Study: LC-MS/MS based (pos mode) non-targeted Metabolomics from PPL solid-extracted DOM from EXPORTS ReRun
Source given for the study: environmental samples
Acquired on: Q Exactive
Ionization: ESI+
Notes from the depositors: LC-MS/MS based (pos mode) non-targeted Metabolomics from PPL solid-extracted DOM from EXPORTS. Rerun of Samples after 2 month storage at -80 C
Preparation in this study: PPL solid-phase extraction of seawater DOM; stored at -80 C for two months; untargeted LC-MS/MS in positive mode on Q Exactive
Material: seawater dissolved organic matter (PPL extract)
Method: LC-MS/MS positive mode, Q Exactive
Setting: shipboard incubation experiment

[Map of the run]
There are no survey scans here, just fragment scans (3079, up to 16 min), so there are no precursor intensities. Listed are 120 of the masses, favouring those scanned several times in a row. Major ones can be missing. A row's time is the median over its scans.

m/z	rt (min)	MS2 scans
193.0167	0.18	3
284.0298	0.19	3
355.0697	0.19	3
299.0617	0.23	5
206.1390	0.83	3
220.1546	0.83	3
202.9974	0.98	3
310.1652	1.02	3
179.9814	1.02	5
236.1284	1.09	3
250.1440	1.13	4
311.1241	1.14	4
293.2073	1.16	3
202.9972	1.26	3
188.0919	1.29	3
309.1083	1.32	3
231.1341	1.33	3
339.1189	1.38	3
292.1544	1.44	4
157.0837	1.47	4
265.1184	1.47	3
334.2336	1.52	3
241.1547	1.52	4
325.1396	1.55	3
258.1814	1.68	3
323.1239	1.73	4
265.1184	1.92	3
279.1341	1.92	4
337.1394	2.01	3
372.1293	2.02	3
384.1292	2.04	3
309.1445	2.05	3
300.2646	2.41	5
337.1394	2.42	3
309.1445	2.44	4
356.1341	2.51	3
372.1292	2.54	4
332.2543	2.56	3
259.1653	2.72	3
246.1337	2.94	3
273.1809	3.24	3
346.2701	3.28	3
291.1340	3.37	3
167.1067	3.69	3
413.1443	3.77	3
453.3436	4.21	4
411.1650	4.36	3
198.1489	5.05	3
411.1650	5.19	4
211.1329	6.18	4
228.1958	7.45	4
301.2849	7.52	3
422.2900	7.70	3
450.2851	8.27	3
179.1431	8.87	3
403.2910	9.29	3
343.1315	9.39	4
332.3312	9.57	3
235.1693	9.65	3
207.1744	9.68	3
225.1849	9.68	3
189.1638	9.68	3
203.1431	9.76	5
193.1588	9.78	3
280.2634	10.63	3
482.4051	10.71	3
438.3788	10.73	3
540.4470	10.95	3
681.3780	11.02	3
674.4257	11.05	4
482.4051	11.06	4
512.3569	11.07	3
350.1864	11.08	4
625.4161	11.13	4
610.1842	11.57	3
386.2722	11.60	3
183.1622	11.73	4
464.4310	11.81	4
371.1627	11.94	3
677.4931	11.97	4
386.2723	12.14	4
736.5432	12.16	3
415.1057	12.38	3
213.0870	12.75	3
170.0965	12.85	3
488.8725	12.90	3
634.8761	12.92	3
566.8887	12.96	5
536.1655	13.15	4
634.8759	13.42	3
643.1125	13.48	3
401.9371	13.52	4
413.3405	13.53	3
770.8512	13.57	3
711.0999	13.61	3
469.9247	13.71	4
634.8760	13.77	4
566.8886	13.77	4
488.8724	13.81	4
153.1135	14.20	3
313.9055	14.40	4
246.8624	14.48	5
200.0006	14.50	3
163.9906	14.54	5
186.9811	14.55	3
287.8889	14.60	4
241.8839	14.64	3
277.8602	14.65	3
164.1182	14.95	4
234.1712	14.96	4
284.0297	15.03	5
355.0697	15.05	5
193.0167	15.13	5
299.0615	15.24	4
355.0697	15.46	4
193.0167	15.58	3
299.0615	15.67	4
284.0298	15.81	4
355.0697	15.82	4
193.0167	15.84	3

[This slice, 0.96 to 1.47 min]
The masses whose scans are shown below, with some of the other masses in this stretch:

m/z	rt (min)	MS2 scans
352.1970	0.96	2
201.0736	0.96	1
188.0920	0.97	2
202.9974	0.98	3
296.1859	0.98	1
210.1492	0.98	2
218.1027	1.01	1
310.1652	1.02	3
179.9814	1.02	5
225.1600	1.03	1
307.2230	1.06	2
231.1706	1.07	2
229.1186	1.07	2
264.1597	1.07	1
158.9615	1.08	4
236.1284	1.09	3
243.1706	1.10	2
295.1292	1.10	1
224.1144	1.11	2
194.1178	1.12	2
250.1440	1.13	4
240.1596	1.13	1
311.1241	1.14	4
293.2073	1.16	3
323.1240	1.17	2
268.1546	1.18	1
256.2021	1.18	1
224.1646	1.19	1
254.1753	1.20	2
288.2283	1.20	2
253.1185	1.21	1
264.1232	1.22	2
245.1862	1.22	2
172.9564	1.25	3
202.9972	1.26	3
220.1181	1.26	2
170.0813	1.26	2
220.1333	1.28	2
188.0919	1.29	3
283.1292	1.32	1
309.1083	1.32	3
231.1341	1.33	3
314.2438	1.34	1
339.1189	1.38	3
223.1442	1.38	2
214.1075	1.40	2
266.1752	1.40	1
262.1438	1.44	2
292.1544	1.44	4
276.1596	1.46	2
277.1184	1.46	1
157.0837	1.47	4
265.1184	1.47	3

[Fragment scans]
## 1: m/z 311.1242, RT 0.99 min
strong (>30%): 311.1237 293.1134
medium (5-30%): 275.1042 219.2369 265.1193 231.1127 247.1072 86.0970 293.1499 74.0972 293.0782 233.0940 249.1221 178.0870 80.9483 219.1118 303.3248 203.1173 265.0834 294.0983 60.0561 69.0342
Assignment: Ion C14H19N2O6+, likely [M+H]+ of C14H18N2O6; structure open. Likely class: Carboxylic acids and derivatives.
Fragment ions:
- 69.0342 C4H5O+
- 74.0972 C4H12N+
- 86.0970 C5H12N+
- 178.0870 C10H12NO2+
- 231.1127 C13H15N2O2+
- 265.0834 C12H13N2O5+
- 265.1193 C13H17N2O4+
- 275.1042 C14H15N2O4+
- 293.1134 C14H17N2O5+
- 294.0983 C14H16NO6+
- 311.1237 C14H19N2O6+ precursor

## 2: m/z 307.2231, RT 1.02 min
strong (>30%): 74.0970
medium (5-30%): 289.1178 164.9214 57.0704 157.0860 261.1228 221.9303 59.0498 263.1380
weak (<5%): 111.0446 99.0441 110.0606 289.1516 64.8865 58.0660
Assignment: Low-mass fragments fit 157.0860 C8H13O3+, 74.0970 C4H12N+, 57.0704 C4H9+. Candidate ion formulas, none certain: C14H31N2O5+ 0.14.

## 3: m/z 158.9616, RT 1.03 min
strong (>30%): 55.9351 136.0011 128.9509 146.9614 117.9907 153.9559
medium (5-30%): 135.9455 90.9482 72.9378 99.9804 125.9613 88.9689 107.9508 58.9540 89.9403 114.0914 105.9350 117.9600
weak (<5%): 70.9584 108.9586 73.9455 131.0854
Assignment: Reads as salt cluster ion.

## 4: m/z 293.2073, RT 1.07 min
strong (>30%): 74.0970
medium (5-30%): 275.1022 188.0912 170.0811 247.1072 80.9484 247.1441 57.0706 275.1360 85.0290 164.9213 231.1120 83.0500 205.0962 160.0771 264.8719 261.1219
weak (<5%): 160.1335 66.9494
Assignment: Low-mass fragments fit 85.0290 C4H5O2+, 74.0970 C4H12N+.

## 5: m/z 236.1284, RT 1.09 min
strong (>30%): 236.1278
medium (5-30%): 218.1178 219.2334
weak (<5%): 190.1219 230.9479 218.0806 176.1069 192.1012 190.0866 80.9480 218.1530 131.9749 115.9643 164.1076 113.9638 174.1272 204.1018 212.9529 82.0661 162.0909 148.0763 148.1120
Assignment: Tentative composition C13H18NO3+.

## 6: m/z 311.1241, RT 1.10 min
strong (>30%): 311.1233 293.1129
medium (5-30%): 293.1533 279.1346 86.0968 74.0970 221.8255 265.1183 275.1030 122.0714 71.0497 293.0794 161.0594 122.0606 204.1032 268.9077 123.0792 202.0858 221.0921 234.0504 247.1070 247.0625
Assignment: Tentative composition C14H19N2O6+.

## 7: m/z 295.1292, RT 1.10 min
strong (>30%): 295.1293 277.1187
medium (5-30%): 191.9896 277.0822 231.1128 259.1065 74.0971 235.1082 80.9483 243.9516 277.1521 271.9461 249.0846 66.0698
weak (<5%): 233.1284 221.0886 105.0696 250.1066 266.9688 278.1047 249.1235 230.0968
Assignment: Tentative composition C14H19N2O5+.

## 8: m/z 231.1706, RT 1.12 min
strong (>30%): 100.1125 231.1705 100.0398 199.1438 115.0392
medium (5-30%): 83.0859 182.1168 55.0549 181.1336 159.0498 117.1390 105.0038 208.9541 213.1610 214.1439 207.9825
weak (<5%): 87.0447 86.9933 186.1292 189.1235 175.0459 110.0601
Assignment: [M+H]+ of C11H22N2O3; best candidate, uncertain: methyl 4-(6-aminohexylamino)-4-oxobutanoate, COC(=O)CCC(=O)NCCCCCCN. Likely class: Fatty Acyls.
Structure candidates for C11H22N2O3 [M+H]+, most likely first:
- methyl 4-(6-aminohexylamino)-4-oxobutanoate, COC(=O)CCC(=O)NCCCCCCN (0.56)
- 5-(6-aminohexylamino)-5-oxopentanoic acid, NCCCCCCNC(=O)CCCC(=O)O (0.06)
- none of these (0.38)
Fragment ions:
- 55.0549 C4H7+
- 83.0859 C6H11+
- 87.0447 C4H7O2+
- 100.0398 C4H6NO2+
- 100.1125 C6H14N+
- 110.0601 C6H8NO+
- 115.0392 C5H7O3+
- 117.1390 C6H17N2+
- 181.1336 C10H17N2O+
- 189.1235 C8H17N2O3+
- 199.1438 C10H19N2O2+
- 213.1610 C11H21N2O2+
- 214.1439 C11H20NO3+
- 231.1705 C11H23N2O3+ precursor

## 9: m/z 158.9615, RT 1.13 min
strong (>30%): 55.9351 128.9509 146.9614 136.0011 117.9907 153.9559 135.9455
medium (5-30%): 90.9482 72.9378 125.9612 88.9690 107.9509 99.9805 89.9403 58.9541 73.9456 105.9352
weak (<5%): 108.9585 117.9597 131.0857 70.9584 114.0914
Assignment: Reads as salt cluster ion.

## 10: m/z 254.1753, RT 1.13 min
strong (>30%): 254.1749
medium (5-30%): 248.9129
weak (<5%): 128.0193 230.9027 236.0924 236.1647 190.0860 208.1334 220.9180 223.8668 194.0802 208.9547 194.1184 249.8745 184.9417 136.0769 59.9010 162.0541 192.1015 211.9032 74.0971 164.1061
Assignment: The ion is C14H24NO3+. A better scan would help confirm this.

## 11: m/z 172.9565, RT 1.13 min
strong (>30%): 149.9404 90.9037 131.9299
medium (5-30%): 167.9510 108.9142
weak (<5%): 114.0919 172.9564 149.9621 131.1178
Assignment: Reads as inorganic or metal-containing ion.

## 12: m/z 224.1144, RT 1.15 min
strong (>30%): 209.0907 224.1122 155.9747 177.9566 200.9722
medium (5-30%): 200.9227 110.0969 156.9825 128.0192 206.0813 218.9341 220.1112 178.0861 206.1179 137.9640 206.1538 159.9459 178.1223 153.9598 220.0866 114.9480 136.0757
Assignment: Tentative composition C9H14N5O2+. A better scan would help confirm this.

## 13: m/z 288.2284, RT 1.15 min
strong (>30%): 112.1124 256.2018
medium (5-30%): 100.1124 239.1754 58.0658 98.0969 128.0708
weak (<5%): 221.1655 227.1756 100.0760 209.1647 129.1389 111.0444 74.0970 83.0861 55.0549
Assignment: Tentative composition C14H30N3O3+.
Fragment ions:
- 58.0658 C3H8N+
- 98.0969 C6H12N+
- 100.1124 C6H14N+
- 112.1124 C7H14N+
- 128.0708 C6H10NO2+
- 239.1754 C13H23N2O2+
- 256.2018 C13H26N3O2+

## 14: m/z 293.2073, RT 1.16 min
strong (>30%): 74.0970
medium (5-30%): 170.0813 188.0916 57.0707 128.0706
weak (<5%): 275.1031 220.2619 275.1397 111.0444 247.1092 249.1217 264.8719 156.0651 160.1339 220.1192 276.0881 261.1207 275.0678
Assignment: Tentative composition C13H29N2O5+. This ion alone may not settle the call.
Fragment ions:
- 57.0707 C4H9+
- 74.0970 C4H12N+
- 128.0706 C6H10NO2+

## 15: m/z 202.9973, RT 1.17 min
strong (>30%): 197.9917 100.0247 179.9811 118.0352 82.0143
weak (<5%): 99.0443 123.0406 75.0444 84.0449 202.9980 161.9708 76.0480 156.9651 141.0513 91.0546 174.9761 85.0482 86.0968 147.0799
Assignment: Probably not a sample metabolite as such: magnesium adduct ion, MgC4H7N2O4S+.

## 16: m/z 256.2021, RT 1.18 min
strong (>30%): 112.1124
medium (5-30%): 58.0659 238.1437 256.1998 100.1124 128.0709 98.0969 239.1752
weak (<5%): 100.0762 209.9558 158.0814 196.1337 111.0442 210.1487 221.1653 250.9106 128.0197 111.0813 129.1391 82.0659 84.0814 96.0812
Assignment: Ion C13H26N3O2+, likely [M+H]+ of C13H25N3O2; structure open.
Fragment ions:
- 58.0659 C3H8N+
- 98.0969 C6H12N+
- 100.0762 C5H10NO+
- 100.1124 C6H14N+
- 112.1124 C7H14N+
- 128.0709 C6H10NO2+
- 239.1752 C13H23N2O2+
- 256.1998 C13H26N3O2+ precursor

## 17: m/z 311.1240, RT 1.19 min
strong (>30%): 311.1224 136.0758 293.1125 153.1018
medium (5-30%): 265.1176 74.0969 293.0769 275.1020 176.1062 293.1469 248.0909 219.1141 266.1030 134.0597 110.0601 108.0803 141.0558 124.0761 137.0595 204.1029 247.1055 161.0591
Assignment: Neutral losses: CH3NO to 266.1030. Low-mass fragments fit 136.0758 C8H10NO+, 124.0761 C7H10NO+, 110.0601 C6H8NO+, 74.0969 C4H12N+. Often a marker: 136.0758 (tyrosine immonium); isomers are possible.

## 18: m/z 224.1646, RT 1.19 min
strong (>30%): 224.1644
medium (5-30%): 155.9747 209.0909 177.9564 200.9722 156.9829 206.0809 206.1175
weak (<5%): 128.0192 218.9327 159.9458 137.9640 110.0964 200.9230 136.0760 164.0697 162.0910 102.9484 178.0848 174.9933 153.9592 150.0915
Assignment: Tentative composition C13H22NO2+. A better scan would help confirm this.

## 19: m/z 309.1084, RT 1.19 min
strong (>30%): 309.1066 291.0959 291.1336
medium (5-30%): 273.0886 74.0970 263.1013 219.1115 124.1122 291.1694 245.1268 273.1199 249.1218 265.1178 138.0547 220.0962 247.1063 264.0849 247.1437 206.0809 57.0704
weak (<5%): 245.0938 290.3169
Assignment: Neutral losses: 2 H2O to 273.0886, CH2O2 + H2O to 245.0938. Low-mass fragments fit 124.1122 C8H14N+, 74.0970 C4H12N+, 57.0704 C4H9+.

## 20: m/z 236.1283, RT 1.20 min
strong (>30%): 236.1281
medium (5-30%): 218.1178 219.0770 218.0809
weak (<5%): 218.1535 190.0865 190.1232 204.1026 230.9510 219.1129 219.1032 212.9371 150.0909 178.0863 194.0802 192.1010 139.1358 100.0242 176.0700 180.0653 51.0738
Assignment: Tentative composition C13H18NO3+.

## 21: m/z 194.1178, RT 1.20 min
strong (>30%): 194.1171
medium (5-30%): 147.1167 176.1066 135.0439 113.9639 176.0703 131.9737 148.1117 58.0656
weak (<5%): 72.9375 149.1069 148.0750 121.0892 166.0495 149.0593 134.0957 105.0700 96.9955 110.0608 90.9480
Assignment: The ion is C11H16NO2+.

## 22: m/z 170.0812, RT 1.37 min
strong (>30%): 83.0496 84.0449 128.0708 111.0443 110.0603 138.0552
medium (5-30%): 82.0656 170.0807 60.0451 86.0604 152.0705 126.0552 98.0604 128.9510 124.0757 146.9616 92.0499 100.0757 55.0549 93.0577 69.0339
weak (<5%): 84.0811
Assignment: The ion is C8H12NO3+. Possibly formed in the source.
Fragment ions:
- 55.0549 C4H7+
- 60.0451 C2H6NO+
- 69.0339 C4H5O+
- 82.0656 C5H8N+
- 83.0496 C5H7O+
- 84.0449 C4H6NO+
- 84.0811 C5H10N+
- 86.0604 C4H8NO+
- 92.0499 C6H6N+
- 98.0604 C5H8NO+
- 100.0757 C5H10NO+
- 110.0603 C6H8NO+
- 111.0443 C6H7O2+
- 124.0757 C7H10NO+
- 126.0552 C6H8NO2+
- 128.0708 C6H10NO2+
- 138.0552 C7H8NO2+
- 152.0705 C8H10NO2+
- 170.0807 C8H12NO3+ precursor

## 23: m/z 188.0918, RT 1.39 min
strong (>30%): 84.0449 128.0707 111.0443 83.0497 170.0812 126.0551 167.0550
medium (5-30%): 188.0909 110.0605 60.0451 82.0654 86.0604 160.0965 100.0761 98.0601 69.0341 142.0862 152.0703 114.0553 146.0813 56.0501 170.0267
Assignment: The ion is C8H14NO4+.
Fragment ions:
- 56.0501 C3H6N+
- 60.0451 C2H6NO+
- 69.0341 C4H5O+
- 82.0654 C5H8N+
- 83.0497 C5H7O+
- 84.0449 C4H6NO+
- 86.0604 C4H8NO+
- 98.0601 C5H8NO+
- 100.0761 C5H10NO+
- 110.0605 C6H8NO+
- 111.0443 C6H7O2+
- 114.0553 C5H8NO2+
- 126.0551 C6H8NO2+
- 128.0707 C6H10NO2+
- 142.0862 C7H12NO2+
- 146.0813 C6H12NO3+
- 152.0703 C8H10NO2+
- 160.0965 C7H14NO3+
- 170.0812 C8H12NO3+
- 188.0909 C8H14NO4+ precursor

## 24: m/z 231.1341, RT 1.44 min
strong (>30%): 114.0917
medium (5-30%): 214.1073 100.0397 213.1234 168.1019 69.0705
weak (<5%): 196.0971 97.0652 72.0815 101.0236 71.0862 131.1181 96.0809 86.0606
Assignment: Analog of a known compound (NCCCCNC(=O)CCC(=O)O); mass difference +42.0106, +C2H2O. (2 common, 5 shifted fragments) Ion C10H19N2O4+, neutral C10H18N2O4. The formula is firmer than the structure.
Fragment ions:
- 72.0815 C4H10N+
- 97.0652 C6H9O+
- 100.0397 C4H6NO2+
- 101.0236 C4H5O3+
- 114.0917 C6H12NO+
- 168.1019 C9H14NO2+
- 196.0971 C10H14NO3+
- 214.1073 C10H16NO4+

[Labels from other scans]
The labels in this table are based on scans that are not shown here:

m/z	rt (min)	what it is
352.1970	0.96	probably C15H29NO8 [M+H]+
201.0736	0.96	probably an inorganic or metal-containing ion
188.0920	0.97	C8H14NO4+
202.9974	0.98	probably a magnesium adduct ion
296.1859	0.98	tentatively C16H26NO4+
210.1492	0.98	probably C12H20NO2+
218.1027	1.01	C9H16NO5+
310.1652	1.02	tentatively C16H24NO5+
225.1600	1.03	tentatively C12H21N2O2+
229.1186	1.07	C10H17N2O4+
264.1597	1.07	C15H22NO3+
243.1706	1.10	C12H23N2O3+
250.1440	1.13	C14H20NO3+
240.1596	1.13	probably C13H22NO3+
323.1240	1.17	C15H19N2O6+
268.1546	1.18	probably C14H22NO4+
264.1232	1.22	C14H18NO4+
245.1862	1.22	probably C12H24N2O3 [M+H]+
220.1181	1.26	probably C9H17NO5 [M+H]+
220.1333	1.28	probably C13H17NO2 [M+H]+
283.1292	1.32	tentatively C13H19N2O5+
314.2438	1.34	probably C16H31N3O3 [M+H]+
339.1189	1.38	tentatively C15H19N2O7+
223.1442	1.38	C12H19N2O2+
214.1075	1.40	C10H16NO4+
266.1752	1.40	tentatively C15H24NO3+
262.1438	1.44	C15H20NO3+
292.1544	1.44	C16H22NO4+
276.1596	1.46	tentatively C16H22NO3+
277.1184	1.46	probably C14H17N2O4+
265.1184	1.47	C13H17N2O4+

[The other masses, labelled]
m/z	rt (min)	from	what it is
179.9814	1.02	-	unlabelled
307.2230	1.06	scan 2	unlabelled
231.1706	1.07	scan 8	tentatively methyl 4-(6-aminohexylamino)-4-oxobutanoate, C11H22N2O3 [M+H]+, usually a lab contaminant
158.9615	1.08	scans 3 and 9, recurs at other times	probably a salt cluster ion (perhaps background, or a peak's tail)
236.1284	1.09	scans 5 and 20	tentatively C13H18NO3+
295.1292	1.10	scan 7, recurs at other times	tentatively C14H19N2O5+ (perhaps background, or a peak's tail)
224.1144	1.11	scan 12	tentatively C9H14N5O2+
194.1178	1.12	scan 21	probably C11H16NO2+
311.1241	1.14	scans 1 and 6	probably C14H18N2O6 [M+H]+
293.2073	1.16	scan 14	tentatively C13H29N2O5+
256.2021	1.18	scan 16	probably C13H25N3O2 [M+H]+
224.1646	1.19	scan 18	tentatively C13H22NO2+
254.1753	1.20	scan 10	probably C14H24NO3+
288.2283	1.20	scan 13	tentatively C14H30N3O3+
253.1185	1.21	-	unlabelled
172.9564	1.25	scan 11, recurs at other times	probably an inorganic or metal-containing ion (perhaps background, or a peak's tail)
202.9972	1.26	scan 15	probably a magnesium adduct ion
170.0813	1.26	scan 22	C8H12NO3+
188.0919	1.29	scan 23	C8H14NO4+
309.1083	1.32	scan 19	unlabelled
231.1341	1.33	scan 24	C10H19N2O4+
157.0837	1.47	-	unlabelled